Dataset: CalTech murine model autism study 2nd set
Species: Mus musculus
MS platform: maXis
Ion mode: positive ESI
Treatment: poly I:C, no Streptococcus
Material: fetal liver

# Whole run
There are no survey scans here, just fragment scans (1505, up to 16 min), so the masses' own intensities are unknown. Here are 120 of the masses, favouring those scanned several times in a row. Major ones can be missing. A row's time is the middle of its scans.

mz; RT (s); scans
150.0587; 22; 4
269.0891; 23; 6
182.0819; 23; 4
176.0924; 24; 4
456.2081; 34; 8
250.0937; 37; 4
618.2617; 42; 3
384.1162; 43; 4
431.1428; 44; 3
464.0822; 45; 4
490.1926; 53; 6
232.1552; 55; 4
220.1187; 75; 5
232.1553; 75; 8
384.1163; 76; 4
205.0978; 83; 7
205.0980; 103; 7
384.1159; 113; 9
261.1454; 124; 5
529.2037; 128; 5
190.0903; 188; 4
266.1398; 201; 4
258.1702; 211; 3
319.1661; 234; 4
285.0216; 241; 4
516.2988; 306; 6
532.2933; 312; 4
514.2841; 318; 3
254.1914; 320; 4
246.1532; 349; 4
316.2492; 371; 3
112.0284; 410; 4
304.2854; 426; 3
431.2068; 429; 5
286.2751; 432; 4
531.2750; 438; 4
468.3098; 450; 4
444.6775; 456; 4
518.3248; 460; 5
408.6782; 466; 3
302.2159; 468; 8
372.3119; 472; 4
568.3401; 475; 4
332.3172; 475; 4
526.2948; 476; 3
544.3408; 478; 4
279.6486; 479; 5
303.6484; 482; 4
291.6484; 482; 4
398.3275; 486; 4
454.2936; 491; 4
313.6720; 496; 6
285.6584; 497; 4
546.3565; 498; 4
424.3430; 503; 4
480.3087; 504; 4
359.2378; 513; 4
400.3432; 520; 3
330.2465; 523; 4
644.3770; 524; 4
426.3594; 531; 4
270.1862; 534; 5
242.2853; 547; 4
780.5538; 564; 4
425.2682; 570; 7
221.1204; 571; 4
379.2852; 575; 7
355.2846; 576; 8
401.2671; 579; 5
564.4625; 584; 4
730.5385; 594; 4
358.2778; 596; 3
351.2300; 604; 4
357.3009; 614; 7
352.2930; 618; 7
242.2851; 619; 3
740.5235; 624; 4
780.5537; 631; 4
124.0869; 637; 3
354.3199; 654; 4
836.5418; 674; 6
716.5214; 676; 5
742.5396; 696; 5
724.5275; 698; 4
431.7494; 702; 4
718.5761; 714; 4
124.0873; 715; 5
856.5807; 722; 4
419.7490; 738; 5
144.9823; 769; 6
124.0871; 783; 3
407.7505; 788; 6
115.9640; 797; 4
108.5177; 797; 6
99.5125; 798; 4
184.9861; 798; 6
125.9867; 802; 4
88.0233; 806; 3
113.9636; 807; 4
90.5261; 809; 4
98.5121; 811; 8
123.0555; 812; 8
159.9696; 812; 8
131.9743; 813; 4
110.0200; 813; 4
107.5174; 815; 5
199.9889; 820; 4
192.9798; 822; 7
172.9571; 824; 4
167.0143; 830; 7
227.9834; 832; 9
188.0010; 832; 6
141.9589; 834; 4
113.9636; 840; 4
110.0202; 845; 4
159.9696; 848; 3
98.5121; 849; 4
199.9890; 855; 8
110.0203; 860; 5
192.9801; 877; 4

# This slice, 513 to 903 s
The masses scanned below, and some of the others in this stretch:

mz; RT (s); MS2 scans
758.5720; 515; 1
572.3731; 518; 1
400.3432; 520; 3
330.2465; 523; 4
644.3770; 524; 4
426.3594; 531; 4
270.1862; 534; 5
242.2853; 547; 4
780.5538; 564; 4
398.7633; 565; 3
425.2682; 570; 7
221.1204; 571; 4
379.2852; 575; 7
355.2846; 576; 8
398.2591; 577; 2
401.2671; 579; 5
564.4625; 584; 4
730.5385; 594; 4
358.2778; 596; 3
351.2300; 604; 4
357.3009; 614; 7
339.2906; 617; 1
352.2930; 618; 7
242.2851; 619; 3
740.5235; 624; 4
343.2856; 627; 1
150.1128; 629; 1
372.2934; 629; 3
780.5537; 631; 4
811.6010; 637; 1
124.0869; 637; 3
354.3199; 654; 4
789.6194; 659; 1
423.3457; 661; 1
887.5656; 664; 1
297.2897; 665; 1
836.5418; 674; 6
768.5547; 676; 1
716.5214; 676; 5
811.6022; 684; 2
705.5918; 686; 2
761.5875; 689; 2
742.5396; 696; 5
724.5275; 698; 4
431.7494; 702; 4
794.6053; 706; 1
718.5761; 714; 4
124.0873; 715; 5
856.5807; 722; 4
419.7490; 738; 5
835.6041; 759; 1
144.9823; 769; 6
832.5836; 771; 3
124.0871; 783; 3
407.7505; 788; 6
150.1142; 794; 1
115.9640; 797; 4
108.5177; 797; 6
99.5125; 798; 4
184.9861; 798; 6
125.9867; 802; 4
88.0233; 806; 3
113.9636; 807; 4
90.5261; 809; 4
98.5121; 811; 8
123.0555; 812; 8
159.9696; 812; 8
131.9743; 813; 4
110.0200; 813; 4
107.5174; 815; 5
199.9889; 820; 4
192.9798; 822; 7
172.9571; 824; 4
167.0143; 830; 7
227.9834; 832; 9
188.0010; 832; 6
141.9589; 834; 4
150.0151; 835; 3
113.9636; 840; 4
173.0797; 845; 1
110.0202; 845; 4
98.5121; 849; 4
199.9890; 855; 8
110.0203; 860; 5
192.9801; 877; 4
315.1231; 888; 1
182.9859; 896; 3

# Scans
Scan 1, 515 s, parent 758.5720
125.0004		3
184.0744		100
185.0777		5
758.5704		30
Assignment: A weak lead: PC 34:2, C42H80NO8P, [M+H]+. (p = 0.54)

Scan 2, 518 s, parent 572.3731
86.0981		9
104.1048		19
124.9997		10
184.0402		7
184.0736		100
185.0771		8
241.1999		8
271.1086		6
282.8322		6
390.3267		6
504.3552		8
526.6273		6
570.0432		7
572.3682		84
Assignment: Likely formula C30H54NO7P ([M+H]+, ion C30H55NO7P+). (p = 0.77). Class: Glycerophospholipids.
Fragment ions: 124.9997 C2H6O4P+; 184.0402 C11H6NO2+; 184.0736 C5H15NO4P+; 271.1086 C13H20O4P+; 572.3682 precursor
Ranked candidates for C30H54NO7P [M+H]+: 0.07 CCCCCCCCCCCCCCc1ccc(OCC(COP(=O)([O-])OCC[N+](C)(C)C)OC(C)=O)cc1; 0.93 other

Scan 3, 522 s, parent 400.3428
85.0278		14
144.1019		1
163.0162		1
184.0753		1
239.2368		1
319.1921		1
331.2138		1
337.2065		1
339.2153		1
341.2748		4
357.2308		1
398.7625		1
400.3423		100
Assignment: Composition C23H46NO4+; not identified further. (p = 0.97). Class: Fatty Acyls. This scan alone may not settle the call.
Fragment ions: 85.0278 C4H5O2+; 144.1019 C7H14NO2+; 239.2368 C16H31O+; 400.3423 precursor

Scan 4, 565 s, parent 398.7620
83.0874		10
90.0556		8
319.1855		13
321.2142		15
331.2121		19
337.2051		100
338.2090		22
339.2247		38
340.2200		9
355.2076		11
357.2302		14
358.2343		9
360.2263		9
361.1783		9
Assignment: Small ions: 90.0556 C3H8NO2+. No formula scored well. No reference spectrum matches.

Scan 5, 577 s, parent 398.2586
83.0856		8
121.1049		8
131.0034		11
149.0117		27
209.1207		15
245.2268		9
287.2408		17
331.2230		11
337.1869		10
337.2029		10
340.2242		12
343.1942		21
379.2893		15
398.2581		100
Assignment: Small ions: 83.0856 C6H11+. No formula scored well. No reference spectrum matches.

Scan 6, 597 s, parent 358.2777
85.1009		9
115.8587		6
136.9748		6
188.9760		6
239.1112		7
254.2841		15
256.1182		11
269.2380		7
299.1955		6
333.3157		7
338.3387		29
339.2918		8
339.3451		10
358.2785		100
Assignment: Small ions: 85.1009 C6H13+. No formula scored well. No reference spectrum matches.

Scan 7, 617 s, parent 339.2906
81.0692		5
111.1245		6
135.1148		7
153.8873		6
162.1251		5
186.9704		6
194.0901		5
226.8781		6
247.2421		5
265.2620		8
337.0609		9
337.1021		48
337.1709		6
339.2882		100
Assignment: Ion formula probably C21H39O3+. This scan alone may not settle the call.

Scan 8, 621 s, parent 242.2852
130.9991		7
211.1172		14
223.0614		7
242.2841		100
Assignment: Ion formula probably C16H36N+.

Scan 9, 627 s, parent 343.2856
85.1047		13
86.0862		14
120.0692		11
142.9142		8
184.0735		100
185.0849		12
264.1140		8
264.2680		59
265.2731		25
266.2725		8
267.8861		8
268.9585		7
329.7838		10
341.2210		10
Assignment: Candidate ion formulas, none certain: C21H35N4+, score 0.10. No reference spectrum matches.

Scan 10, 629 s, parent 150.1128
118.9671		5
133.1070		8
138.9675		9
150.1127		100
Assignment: Ion formula probably C6H16NO3+.

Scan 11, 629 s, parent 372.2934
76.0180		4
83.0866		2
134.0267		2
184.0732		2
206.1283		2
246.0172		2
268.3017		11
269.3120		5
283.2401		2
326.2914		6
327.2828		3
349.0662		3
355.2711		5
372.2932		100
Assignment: Ion formula probably C21H42NO2S+. This scan alone may not settle the call.

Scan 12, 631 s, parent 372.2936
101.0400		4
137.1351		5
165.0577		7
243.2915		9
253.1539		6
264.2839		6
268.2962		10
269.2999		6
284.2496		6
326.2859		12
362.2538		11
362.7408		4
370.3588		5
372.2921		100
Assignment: Ion formula probably C21H42NO2S+. This scan alone may not settle the call.

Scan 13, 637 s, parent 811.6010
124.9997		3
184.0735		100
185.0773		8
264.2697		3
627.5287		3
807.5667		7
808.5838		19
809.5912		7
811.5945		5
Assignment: A weak lead: PC 38:4, C46H84NO8P, [M+H]+. The selected precursor is its M+1 isotope peak. (p = 0.68)

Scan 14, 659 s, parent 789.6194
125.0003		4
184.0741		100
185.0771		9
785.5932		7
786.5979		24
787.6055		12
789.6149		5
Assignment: Probably PC 36:1, C44H86NO8P, as [M+H]+. The selected precursor is its M+1 isotope peak. (p = 0.72)

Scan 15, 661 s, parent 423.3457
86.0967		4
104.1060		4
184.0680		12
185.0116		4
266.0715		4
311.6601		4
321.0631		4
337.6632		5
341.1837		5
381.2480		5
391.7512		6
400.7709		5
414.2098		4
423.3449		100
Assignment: Small ions: 104.1060 C5H14NO+, 86.0967 C5H12N+. Often a marker: 104.1060 (choline), 86.0967 (leucine or isoleucine immonium); isomers are possible. No formula scored well. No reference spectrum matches.

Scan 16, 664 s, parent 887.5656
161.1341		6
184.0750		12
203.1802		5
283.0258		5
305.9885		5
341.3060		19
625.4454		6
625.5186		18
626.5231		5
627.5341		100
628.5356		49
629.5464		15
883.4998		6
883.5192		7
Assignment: Likely formula C47H83O13P ([M+H]+, ion C47H84O13P+). (p = 0.72). Class: Glycerophospholipids.
Fragment ions: 203.1802 C15H23+; 341.3060 C21H41O3+; 625.4454 C32H66O9P+; 627.5341 C41H71O4+

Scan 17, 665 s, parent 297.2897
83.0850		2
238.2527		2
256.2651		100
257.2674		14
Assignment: Ion formula probably C18H37N2O+. This scan alone may not settle the call. (p = 0.69).
Fragment ions: 256.2651 C16H34NO+ (loss of C2H3N)

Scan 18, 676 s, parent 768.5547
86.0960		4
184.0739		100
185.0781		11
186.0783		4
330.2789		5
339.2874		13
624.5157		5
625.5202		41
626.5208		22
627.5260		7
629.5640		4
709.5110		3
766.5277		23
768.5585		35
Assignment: Likely formula C43H78NO8P ([M+H]+, ion C43H79NO8P+). (p = 0.94). Class: Glycerophospholipids.
Fragment ions: 86.0960 C5H12N+; 184.0739 C5H15NO4P+; 330.2789 C22H36NO+; 339.2874 C21H39O3+; 768.5585 precursor

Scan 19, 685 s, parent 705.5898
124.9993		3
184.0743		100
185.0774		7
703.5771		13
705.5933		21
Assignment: Composition C39H82N2O6P+; not identified further. (p = 1.00). Class: Sphingolipids.
Fragment ions: 184.0743 C5H15NO4P+; 705.5933 precursor

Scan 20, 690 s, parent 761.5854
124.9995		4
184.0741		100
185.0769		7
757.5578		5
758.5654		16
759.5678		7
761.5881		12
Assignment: Ion formula probably C42H83NO8P+. The selected precursor is its M+1 isotope peak. (p = 0.57)

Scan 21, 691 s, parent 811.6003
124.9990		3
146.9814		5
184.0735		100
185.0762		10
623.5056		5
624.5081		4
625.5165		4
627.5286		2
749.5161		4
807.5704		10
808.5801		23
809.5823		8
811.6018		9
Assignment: Probably PC 38:4, C46H84NO8P, as [M+H]+. The selected precursor is its M+1 isotope peak. (p = 0.78)

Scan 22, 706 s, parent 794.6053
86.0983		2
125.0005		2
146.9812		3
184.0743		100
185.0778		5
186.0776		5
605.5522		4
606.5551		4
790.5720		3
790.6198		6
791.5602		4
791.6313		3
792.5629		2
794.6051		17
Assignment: Ion formula probably C46H85NO7P+. This ion alone may not settle the call. (p = 0.83)

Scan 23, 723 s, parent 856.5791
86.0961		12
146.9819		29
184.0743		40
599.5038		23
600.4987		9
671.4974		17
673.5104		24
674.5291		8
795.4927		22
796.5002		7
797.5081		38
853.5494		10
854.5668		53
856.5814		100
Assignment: Ion formula probably C48H84NNaO8P+. This scan alone may not settle the call. (p = 0.69).
Fragment ions: 86.0961 C5H12N+; 146.9819 C2H5NaO4P+; 797.5081 C45H75NaO8P+ (loss of C3H9N); 856.5814 precursor

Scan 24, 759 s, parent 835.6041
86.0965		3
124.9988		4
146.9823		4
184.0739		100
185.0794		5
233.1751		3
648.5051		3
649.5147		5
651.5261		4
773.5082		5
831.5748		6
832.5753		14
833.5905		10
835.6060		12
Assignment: A weak lead: PC 40:6, C48H84NO8P, [M+H]+. The selected precursor is its M+1 isotope peak. (p = 0.65)

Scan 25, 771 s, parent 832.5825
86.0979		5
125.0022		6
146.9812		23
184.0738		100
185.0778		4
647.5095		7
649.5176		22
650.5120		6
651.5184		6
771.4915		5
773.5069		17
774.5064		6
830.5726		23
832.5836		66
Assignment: Ion formula probably C46H84NNaO8P+. (p = 0.61). Class: Glycerophospholipids.
Fragment ions: 146.9812 C2H5NaO4P+; 773.5069 C43H75NaO8P+ (loss of C3H9N); 774.5064 C42H74NNaO8P+ (loss of C4H10); 832.5836 precursor

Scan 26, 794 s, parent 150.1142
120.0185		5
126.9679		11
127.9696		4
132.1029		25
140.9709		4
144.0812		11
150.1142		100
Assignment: Precursor loses H2O to 132.1029. Small ions: 132.1029 C6H14NO2+. No formula scored well. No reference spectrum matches.

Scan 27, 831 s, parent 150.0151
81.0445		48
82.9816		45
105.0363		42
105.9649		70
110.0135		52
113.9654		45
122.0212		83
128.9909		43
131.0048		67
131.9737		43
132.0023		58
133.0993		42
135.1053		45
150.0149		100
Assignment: Precursor loses CO to 122.0212. No formula scored well. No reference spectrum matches.

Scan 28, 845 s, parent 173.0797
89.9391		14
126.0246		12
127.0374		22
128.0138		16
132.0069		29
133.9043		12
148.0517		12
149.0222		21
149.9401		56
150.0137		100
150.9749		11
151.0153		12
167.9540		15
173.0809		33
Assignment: Ion formula probably C8H13O4+. This spectrum alone may not be enough to confirm it. Some main peaks are unassigned, so the spectrum may be mixed.

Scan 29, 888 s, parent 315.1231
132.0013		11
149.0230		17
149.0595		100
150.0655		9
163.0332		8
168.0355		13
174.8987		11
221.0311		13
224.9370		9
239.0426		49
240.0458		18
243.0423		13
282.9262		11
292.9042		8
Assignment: Ion formula probably C18H19O5+. Some main peaks are unassigned, so the spectrum may be mixed.

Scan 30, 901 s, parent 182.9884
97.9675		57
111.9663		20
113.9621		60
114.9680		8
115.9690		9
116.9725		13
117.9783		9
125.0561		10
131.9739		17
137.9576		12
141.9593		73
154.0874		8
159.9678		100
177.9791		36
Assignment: Reads as inorganic or metal-containing ion. (p = 0.80)

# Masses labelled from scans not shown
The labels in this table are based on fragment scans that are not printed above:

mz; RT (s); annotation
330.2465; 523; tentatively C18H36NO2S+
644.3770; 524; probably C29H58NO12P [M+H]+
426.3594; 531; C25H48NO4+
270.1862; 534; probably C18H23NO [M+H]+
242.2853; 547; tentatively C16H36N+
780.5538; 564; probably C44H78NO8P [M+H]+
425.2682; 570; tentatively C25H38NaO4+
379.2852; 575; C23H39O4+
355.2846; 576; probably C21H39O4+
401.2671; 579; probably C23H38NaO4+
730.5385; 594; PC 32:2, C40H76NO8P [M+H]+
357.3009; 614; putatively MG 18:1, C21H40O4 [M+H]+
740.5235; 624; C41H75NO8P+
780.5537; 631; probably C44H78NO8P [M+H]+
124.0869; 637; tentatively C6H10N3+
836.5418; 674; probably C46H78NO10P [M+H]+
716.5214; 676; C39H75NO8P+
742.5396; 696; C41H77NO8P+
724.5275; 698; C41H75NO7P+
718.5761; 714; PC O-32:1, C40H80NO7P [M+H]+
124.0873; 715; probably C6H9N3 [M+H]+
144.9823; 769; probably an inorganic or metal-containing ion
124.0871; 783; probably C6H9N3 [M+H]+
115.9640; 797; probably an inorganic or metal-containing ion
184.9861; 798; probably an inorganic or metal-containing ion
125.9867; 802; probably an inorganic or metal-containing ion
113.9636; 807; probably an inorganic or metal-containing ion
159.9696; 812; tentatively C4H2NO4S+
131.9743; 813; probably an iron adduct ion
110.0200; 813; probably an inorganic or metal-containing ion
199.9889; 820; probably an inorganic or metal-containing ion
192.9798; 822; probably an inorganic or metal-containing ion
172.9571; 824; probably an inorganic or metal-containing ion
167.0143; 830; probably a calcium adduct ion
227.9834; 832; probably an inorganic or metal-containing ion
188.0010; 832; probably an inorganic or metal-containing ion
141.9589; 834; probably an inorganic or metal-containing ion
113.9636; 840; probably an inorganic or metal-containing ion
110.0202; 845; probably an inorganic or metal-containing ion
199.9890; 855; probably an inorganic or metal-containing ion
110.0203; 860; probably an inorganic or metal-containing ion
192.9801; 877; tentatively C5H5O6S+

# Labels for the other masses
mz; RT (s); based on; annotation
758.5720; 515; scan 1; tentatively PC 34:2, C42H80NO8P [M+H]+
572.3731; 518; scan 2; probably C30H54NO7P [M+H]+
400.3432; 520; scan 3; probably C23H46NO4+
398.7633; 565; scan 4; unknown
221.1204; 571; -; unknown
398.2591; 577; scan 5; unknown
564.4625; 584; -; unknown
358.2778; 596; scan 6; unknown
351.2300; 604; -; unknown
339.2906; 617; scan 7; tentatively C21H39O3+
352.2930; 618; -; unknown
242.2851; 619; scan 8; tentatively C16H36N+
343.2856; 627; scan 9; unknown
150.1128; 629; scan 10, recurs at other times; tentatively C6H16NO3+ (perhaps background, or a peak's tail)
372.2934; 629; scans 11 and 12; tentatively C21H42NO2S+
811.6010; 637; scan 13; perhaps an isotope peak of C46H85NO8P+
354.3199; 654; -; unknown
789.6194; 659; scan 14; perhaps an isotope peak of C44H87NO8P+
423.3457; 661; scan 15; unknown
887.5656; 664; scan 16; probably C47H83O13P [M+H]+
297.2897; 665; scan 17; tentatively C18H37N2O+
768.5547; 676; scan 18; probably C43H78NO8P [M+H]+
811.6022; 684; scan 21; perhaps an isotope peak of C46H85NO8P+
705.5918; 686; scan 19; C39H82N2O6P+
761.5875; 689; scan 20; perhaps an isotope peak of C42H83NO8P+
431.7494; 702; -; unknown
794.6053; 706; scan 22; tentatively C46H85NO7P+
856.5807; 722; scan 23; tentatively C48H84NNaO8P+
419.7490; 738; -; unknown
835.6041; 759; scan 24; perhaps an isotope peak of C48H85NO8P+
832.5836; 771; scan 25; tentatively C46H84NNaO8P+
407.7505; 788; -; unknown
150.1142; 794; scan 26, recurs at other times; unknown (perhaps background, or a peak's tail)
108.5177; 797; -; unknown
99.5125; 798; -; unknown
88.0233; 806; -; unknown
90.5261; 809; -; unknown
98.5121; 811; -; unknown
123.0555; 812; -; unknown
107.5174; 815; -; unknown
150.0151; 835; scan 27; unknown
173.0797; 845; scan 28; tentatively C8H13O4+ (the spectrum may be mixed)
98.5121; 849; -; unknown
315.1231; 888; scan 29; tentatively C18H19O5+ (the spectrum may be mixed)
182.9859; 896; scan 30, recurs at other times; probably an inorganic or metal-containing ion (perhaps background, or a peak's tail)